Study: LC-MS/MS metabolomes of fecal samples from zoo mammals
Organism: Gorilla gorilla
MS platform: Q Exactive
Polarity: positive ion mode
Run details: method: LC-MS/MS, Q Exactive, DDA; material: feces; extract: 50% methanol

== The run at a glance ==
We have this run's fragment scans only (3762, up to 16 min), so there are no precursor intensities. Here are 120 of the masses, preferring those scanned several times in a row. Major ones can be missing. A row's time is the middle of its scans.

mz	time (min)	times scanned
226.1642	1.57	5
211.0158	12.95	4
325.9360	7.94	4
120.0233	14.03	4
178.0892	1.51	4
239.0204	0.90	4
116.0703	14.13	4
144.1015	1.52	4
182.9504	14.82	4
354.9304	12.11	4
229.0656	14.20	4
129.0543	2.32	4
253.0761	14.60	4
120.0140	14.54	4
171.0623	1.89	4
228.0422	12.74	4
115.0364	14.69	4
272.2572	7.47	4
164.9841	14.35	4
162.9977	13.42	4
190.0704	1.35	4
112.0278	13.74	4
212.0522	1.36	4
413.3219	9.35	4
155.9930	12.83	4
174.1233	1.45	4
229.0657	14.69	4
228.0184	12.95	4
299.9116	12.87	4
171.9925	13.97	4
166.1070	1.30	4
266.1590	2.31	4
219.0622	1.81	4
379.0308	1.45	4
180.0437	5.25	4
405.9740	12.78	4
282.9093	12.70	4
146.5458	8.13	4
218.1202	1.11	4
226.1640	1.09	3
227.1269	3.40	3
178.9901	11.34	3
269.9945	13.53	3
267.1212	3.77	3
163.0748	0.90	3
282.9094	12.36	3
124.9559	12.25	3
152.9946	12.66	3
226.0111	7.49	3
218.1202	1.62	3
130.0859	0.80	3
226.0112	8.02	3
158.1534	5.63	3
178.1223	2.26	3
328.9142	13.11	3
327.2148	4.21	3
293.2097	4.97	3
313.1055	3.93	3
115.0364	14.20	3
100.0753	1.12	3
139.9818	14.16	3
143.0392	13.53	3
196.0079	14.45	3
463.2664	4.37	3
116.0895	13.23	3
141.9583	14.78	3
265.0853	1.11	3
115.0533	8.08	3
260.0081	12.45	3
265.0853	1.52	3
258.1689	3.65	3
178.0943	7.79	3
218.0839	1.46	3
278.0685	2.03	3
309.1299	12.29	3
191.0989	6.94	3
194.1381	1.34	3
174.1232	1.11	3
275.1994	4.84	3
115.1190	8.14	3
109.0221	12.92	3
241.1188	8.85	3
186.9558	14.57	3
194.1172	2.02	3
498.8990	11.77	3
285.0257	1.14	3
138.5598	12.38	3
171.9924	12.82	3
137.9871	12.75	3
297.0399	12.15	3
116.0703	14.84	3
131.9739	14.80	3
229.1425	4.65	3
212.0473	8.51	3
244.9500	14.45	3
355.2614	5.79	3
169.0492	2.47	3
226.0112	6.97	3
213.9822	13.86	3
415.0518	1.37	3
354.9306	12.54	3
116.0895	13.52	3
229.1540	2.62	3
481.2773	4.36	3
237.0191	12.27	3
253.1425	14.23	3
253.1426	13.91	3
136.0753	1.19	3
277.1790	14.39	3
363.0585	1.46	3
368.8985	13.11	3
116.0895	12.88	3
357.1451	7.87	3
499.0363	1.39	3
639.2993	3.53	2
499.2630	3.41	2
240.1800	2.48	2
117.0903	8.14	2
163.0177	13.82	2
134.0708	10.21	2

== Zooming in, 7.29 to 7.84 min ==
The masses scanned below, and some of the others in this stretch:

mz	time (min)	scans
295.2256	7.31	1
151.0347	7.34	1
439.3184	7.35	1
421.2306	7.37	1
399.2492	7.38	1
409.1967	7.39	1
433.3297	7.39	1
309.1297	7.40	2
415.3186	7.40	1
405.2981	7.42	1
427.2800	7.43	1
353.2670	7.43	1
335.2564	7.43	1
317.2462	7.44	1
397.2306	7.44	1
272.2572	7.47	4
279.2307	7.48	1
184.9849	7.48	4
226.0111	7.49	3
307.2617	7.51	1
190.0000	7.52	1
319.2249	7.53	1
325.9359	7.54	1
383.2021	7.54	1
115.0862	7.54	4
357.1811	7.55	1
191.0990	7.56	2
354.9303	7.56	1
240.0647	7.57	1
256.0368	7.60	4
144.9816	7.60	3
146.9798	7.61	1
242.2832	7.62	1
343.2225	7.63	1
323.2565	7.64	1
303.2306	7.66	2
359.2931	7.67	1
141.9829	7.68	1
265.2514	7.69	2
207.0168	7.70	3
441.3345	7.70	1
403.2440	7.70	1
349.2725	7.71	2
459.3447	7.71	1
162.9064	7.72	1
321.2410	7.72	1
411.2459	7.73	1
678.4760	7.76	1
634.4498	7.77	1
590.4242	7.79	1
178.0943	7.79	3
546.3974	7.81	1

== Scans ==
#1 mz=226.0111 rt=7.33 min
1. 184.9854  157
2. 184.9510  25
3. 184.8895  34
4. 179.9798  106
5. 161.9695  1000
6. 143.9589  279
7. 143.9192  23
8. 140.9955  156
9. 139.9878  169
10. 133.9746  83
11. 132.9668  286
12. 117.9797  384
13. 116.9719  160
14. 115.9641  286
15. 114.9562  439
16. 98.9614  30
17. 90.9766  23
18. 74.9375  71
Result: Likely inorganic or metal-containing ion. Confidence 0.80.

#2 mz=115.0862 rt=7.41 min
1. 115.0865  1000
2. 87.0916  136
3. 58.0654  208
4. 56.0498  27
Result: C5H11N2O+; most likely C5H10N2O as [M+H]+. No structure assigned. Confidence 0.90.
Assigned peaks: 56.0498 = C3H6N+; 58.0654 = C3H8N+; 87.0916 = C4H11N2+; 115.0865 = C5H11N2O+ (precursor)
Structure candidates for C5H10N2O [M+H]+, most likely first: 1,3-Dimethyl-2-imidazolidinone, CN1CCN(C)C1=O, p=0.34; 1-methylpiperazin-2-one, CN1CCNCC1=O, p=0.07; not listed, p=0.59

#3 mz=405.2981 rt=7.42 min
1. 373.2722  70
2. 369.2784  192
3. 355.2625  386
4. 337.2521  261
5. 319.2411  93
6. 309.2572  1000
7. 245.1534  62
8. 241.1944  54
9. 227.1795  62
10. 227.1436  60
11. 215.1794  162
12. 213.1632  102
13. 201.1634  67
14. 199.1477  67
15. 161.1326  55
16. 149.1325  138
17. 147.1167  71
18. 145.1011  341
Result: Neutral formula C25H40O4 ([M+H]+); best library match methyl (3alpha)-3-hydroxy-12-oxocholan-24-oate, SMILES COC(=O)CCC(C)C1CCC2C3CCC4CC(O)CCC4(C)C3CC(=O)C12C.
Assigned peaks: 145.1011 = C11H13+; 147.1167 = C11H15+; 149.1325 = C11H17+; 161.1326 = C12H17+; 199.1477 = C15H19+; 201.1634 = C15H21+; 213.1632 = C16H21+; 215.1794 = C16H23+; 227.1795 = C17H23+; 241.1944 = C18H25+; 245.1534 = C16H21O2+; 309.2572 = C23H33+; 319.2411 = C24H31+; 337.2521 = C24H33O+; 355.2625 = C24H35O2+; 369.2784 = C25H37O2+; 373.2722 = C24H37O3+

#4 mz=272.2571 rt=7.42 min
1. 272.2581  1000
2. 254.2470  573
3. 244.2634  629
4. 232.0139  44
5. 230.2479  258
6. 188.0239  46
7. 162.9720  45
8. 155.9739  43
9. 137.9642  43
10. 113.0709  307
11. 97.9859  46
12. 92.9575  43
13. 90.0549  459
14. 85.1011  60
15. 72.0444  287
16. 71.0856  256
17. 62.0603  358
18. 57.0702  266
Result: Lipid: NAE 14:0 (C16H33NO2, [M+H]+). The spectrum gives chain length, not branching or attachment site.
Assigned peaks: 57.0702 = C4H9+; 62.0603 = C2H8NO+; 71.0856 = C5H11+; 72.0444 = C3H6NO+; 85.1011 = C6H13+; 90.0549 = C3H8NO2+; 230.2479 = C14H32NO+; 244.2634 = C15H34NO+; 254.2470 = C16H32NO+; 272.2581 = C16H34NO2+ (precursor)

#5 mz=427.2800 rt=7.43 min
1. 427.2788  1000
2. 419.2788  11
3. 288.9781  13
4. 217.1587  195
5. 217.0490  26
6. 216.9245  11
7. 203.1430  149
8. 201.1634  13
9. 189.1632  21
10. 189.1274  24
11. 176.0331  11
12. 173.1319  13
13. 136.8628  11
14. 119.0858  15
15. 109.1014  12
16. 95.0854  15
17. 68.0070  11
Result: Appears at about the same time as scan 3, and together they fit one molecule, C25H40O4, as [M+H]+ there and [M+Na]+ here. From this scan alone: Candidate ion formulas, none certain: C20H44O7P+, score 0.60; C25H40NaO4+, score 0.17. Top candidate: [M+H]+ of C20H43O7P. Under C20H44O7P+: fragment formulas: 217.1587 C15H21O+, 203.1430 C14H19O+, 201.1634 C15H21+, 189.1632 C14H21+, 189.1274 C13H17O+, 173.1319 C13H17+, 119.0858 C9H11+, 109.1014 C8H13+, 95.0854 C7H11+.

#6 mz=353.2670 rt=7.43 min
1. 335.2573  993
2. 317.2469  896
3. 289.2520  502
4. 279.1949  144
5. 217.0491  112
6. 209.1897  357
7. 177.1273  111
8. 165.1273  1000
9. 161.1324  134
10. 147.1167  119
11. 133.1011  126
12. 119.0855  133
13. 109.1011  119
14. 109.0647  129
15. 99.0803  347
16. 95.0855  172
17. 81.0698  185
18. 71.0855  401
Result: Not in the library, but it fragments like FA 18:2;O offset by +56.0262 = +C3H4O. 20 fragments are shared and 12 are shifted. Formula C21H36O4, [M+H]+. Treat the relationship as a lead only.
Assigned peaks: 81.0698 = C6H9+; 95.0855 = C7H11+; 99.0803 = C6H11O+; 109.1011 = C8H13+; 119.0855 = C9H11+; 133.1011 = C10H13+; 147.1167 = C11H15+; 161.1324 = C12H17+; 165.1273 = C11H17O+; 177.1273 = C12H17O+; 279.1949 = C17H27O3+; 289.2520 = C20H33O+; 317.2469 = C21H33O2+; 335.2573 = C21H35O3+

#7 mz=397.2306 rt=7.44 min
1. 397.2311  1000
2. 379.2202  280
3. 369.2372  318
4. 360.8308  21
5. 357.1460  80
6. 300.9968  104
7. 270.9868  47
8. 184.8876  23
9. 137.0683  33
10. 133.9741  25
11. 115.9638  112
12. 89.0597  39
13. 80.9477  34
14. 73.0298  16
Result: Comes out with scan 6, and the two masses fit one molecule, C21H36O4, as [M+H]+ there and [M+2Na-H]+ here. From this scan alone: Losses from the precursor: CO to 369.2372. Small ions: 89.0597 C4H9O2+.

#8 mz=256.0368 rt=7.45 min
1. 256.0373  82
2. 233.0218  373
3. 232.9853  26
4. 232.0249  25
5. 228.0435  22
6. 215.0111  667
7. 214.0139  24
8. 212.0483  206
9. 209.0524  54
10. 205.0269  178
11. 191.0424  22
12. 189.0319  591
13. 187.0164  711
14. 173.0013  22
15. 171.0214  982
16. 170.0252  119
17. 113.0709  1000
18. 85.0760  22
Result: Losses from the precursor: CO2 to 212.0483. Small ions: 113.0709 C5H9N2O+.

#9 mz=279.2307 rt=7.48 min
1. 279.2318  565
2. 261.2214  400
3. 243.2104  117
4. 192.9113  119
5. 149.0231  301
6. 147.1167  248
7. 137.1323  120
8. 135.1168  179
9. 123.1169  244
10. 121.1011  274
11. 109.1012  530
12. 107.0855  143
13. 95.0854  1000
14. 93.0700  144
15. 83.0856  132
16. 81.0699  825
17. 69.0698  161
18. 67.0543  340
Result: Composition C18H31O2+; not identified further. Confidence 1.00. Class: Fatty Acyls.
Assigned peaks: 67.0543 = C5H7+; 69.0698 = C5H9+; 81.0699 = C6H9+; 83.0856 = C6H11+; 93.0700 = C7H9+; 95.0854 = C7H11+; 107.0855 = C8H11+; 109.1012 = C8H13+; 121.1011 = C9H13+; 123.1169 = C9H15+; 135.1168 = C10H15+; 137.1323 = C10H17+; 147.1167 = C11H15+; 243.2104 = C18H27+; 261.2214 = C18H29O+; 279.2318 = C18H31O2+ (precursor)

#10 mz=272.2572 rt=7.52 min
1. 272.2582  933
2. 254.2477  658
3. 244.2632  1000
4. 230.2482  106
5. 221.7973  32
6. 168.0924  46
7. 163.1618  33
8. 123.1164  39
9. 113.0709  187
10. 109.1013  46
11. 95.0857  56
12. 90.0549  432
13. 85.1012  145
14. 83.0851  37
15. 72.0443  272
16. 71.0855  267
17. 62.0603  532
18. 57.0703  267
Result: N-acylethanolamine; NAE 14:0; C16H33NO2; [M+H]+. The spectrum gives chain length, not branching or attachment site.
Assigned peaks: 57.0703 = C4H9+; 62.0603 = C2H8NO+; 71.0855 = C5H11+; 72.0443 = C3H6NO+; 85.1012 = C6H13+; 90.0549 = C3H8NO2+; 95.0857 = C7H11+; 109.1013 = C8H13+; 230.2482 = C14H32NO+; 244.2632 = C15H34NO+; 254.2477 = C16H32NO+; 272.2582 = C16H34NO2+ (precursor)

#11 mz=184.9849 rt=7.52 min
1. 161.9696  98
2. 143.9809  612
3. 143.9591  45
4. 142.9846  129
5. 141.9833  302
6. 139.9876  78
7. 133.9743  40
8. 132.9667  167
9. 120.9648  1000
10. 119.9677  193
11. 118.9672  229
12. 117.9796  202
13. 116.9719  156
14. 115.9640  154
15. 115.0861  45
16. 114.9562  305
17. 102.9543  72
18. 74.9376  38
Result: Likely inorganic or metal-containing ion. Confidence 0.80.

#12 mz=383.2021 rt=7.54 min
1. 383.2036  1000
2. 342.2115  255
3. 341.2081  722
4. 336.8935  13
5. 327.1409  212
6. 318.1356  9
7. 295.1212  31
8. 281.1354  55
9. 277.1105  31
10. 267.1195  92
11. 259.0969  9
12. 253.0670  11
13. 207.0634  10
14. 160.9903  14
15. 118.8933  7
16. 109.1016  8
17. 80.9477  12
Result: Composition C18H32NaO7+; not identified further.

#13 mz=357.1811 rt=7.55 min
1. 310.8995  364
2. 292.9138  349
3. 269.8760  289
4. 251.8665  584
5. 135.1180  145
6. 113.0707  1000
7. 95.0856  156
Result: Small ions: 113.0707 C5H9N2O+, 95.0856 C7H11+.

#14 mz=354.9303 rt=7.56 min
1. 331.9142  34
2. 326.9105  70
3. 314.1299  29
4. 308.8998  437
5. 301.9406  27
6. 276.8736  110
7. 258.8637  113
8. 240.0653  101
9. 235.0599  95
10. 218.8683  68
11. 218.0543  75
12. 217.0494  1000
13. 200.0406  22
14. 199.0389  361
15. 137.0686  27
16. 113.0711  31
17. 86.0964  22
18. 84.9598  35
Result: Likely inorganic or metal-containing ion. A better scan would help confirm this. Confidence 0.78.

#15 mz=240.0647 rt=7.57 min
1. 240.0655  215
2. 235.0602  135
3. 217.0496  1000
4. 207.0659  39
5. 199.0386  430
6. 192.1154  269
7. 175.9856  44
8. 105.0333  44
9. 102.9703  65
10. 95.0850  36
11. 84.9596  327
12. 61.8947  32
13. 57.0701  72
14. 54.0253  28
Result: Likely calcium adduct ion: CaC8H14N3O3+. Confidence 0.84.

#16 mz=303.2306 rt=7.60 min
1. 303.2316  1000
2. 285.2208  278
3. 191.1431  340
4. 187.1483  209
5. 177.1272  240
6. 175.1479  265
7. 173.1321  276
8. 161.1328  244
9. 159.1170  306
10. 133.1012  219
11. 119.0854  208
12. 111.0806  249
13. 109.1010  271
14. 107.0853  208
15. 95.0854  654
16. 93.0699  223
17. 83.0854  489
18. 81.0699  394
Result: Composition C20H31O2+; not identified further. Confidence 1.00.
Assigned peaks: 81.0699 = C6H9+; 83.0854 = C6H11+; 93.0699 = C7H9+; 95.0854 = C7H11+; 107.0853 = C8H11+; 109.1010 = C8H13+; 111.0806 = C7H11O+; 119.0854 = C9H11+; 133.1012 = C10H13+; 159.1170 = C12H15+; 161.1328 = C12H17+; 173.1321 = C13H17+; 175.1479 = C13H19+; 177.1272 = C12H17O+; 187.1483 = C14H19+; 191.1431 = C13H19O+; 285.2208 = C20H29O+; 303.2316 = C20H31O2+ (precursor)

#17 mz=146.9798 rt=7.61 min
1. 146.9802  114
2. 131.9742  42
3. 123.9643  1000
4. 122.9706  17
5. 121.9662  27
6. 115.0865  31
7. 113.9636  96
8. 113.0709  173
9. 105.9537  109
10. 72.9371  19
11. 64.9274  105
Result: Likely inorganic or metal-containing ion. Confidence 0.80.

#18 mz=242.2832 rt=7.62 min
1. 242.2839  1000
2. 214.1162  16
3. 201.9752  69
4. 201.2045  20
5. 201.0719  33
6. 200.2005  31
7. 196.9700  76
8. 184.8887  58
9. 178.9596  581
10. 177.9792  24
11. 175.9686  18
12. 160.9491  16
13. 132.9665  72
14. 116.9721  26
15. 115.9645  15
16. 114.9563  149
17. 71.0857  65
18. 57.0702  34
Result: Tentative composition C16H36N+. The call may need more than this one scan.

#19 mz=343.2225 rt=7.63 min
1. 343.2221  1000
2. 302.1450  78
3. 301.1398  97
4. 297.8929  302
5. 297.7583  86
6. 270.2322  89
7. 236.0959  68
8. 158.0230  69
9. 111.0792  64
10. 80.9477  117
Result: Tentative composition C20H32NaO3+. Another ion of the same compound would help confirm this.

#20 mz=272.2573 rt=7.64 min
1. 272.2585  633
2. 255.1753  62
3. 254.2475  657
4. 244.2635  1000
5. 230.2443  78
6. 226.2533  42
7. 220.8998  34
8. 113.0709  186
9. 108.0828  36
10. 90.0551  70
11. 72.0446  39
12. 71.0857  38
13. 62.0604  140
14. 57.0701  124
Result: C16H34NO2+; most likely C16H33NO2 as [M+H]+. No structure assigned. Confidence 0.83.
Assigned peaks: 57.0701 = C4H9+; 62.0604 = C2H8NO+; 90.0551 = C3H8NO2+; 226.2533 = C15H32N+; 244.2635 = C15H34NO+; 254.2475 = C16H32NO+; 272.2585 = C16H34NO2+ (precursor)

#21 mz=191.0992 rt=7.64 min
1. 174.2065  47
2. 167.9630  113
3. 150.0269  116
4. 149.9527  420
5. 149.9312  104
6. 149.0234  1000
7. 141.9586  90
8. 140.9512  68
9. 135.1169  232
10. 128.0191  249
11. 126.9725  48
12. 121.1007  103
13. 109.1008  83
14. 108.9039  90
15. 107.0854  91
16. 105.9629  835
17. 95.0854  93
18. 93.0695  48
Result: Unassigned.

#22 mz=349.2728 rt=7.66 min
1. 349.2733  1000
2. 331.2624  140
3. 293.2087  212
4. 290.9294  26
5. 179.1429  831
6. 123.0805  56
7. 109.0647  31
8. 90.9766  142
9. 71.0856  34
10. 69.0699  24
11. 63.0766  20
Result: Composition C22H37O3+; not identified further. Confidence 0.99.
Assigned peaks: 71.0856 = C5H11+; 123.0805 = C8H11O+; 179.1429 = C12H19O+; 331.2624 = C22H35O2+; 349.2733 = C22H37O3+ (precursor)

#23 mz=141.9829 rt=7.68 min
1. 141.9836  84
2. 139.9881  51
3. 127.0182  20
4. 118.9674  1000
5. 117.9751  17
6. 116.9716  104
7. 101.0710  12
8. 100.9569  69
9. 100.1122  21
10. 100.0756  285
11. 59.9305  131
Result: Likely inorganic or metal-containing ion. Confidence 0.80.

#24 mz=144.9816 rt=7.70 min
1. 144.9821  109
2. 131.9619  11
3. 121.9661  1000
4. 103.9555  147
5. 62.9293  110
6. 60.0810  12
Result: Likely inorganic or metal-containing ion. Confidence 0.80.

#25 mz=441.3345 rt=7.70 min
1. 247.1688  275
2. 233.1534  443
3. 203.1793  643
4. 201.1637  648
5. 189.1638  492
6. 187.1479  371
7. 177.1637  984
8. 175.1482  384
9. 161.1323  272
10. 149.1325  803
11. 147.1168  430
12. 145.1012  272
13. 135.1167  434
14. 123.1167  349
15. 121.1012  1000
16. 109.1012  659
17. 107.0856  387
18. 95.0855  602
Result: Composition C29H45O3+; not identified further. Confidence 1.00.
Assigned peaks: 95.0855 = C7H11+; 107.0856 = C8H11+; 109.1012 = C8H13+; 121.1012 = C9H13+; 123.1167 = C9H15+; 135.1167 = C10H15+; 145.1012 = C11H13+; 147.1168 = C11H15+; 149.1325 = C11H17+; 161.1323 = C12H17+; 175.1482 = C13H19+; 177.1637 = C13H21+; 187.1479 = C14H19+; 189.1638 = C14H21+; 201.1637 = C15H21+; 203.1793 = C15H23+; 233.1534 = C15H21O2+; 247.1688 = C16H23O2+

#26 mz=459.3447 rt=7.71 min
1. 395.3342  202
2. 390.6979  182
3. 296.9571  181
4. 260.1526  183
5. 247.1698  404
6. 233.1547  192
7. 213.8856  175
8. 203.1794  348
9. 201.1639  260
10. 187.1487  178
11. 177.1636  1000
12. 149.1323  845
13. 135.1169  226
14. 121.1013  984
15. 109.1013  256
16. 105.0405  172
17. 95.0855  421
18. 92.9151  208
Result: Tentative composition C29H47O4+. Confidence 0.87.
Assigned peaks: 95.0855 = C7H11+; 109.1013 = C8H13+; 121.1013 = C9H13+; 135.1169 = C10H15+; 149.1323 = C11H17+; 177.1636 = C13H21+; 187.1487 = C14H19+; 201.1639 = C15H21+; 203.1794 = C15H23+; 247.1698 = C16H23O2+
Structure candidates for C29H46O4 [M+H]+, most likely first: CC(C)=CC1CC(O)(C2CCC3C2CCC2C3(C)CCC3C(C)(C)C(O)CCC32C)C(=O)O1, p=0.13; Platanic acid, CC(=O)C1CCC2(C(=O)O)CCC3(C)C(CCC4C5(C)CCC(O)C(C)(C)C5CCC43C)C12, p=0.11; CC(=O)OC1CCC2(C)C(CCC3(C)C2CCC2C4CCCC4(C(=O)O)CCC23C)C1(C)C, p=0.09; not listed, p=0.67

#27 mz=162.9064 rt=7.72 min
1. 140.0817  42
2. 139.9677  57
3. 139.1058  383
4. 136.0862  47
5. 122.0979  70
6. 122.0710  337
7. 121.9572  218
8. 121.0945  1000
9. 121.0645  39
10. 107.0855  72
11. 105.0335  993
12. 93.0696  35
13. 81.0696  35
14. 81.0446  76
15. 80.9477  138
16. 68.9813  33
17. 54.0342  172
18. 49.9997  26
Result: No annotation.

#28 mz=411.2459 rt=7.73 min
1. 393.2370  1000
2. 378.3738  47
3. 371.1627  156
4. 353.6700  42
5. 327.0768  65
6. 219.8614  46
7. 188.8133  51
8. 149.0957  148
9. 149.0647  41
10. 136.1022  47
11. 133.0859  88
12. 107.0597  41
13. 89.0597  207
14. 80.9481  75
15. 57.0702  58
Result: Candidate ion formulas, none certain: C21H35N2O6+, score 0.71. Top candidate: [M+H]+ of C21H34N2O6. Under C21H35N2O6+: assigned product ions: 393.2370 C21H33N2O5+, 149.0957 C10H13O+, 107.0597 C6H7N2+, 57.0702 C4H9+. Losses from the precursor: H2O to 393.2370.

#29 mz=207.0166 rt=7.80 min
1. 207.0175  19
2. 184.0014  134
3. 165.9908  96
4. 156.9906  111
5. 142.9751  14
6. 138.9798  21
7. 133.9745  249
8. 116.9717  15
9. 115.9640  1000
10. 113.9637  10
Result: Likely inorganic or metal-containing ion. Confidence 0.80.

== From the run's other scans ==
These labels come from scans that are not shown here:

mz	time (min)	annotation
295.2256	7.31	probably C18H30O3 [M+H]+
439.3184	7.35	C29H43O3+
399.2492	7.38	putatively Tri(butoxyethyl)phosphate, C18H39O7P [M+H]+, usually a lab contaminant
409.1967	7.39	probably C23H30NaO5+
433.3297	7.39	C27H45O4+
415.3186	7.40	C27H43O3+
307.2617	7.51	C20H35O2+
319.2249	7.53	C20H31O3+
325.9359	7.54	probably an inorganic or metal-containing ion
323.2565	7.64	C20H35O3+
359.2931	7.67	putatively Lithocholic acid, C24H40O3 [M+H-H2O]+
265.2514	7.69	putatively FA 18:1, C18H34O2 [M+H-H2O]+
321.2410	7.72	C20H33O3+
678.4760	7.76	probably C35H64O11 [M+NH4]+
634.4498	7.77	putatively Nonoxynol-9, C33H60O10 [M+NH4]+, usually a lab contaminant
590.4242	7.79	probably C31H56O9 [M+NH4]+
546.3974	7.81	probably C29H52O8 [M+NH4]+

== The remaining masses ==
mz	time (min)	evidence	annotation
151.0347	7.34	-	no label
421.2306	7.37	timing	probably [M+Na]+ of the molecule that gives 399.2492 (putatively Tri(butoxyethyl)phosphate), usually a lab contaminant
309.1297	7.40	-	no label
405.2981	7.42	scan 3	putatively methyl (3alpha)-3-hydroxy-12-oxocholan-24-oate, C25H40O4 [M+H]+
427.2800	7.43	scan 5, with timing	probably [M+Na]+ of the molecule that gives 405.2981 (C25H40O4)
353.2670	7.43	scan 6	probably C21H36O4 [M+H]+
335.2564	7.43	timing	probably [M+H-H2O]+ of the molecule that gives 353.2670 (C21H36O4)
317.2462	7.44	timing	probably [M+H-2H2O]+ of the molecule that gives 353.2670 (C21H36O4)
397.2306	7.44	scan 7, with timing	probably [M+2Na-H]+ of the molecule that gives 353.2670 (C21H36O4)
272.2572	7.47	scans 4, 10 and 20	NAE 14:0, C16H33NO2 [M+H]+
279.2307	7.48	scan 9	C18H31O2+
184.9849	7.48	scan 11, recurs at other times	probably an inorganic or metal-containing ion (perhaps background, or a peak's tail)
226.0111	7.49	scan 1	probably an inorganic or metal-containing ion
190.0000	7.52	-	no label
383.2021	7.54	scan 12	probably C18H32NaO7+
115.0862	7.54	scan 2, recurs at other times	probably C5H10N2O [M+H]+ (perhaps background, or a peak's tail)
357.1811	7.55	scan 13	no label
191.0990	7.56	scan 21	no label
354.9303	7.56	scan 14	probably an inorganic or metal-containing ion
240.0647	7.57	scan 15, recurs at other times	probably a calcium adduct ion (perhaps background, or a peak's tail)
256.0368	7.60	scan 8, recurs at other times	no label (perhaps background, or a peak's tail)
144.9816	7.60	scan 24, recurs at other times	probably an inorganic or metal-containing ion (perhaps background, or a peak's tail)
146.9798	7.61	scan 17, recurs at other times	probably an inorganic or metal-containing ion (perhaps background, or a peak's tail)
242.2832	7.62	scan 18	tentatively C16H36N+
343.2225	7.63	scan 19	tentatively C20H32NaO3+
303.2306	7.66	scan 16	C20H31O2+
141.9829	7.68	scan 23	probably an inorganic or metal-containing ion
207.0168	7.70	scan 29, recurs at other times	probably an inorganic or metal-containing ion (perhaps background, or a peak's tail)
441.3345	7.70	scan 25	C29H45O3+
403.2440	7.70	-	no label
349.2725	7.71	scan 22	C22H37O3+
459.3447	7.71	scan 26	tentatively C29H47O4+
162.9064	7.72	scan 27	no label
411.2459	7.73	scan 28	no label
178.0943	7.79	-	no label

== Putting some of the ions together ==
- At 7.38 min, 2 masses probably come from one molecule, putatively Tri(butoxyethyl)phosphate (C18H39O7P), usually a lab contaminant: 399.2492 [M+H]+ and 421.2306 [M+Na]+.
- At 7.42 min, 2 masses probably come from one molecule, putatively methyl (3alpha)-3-hydroxy-12-oxocholan-24-oate (C25H40O4): 405.2981 [M+H]+ and 427.2800 [M+Na]+.
- At 7.43 min, 4 masses probably come from one molecule, C21H36O4: 353.2670 [M+H]+, 335.2564 [M+H-H2O]+, 317.2462 [M+H-2H2O]+ and 397.2306 [M+2Na-H]+.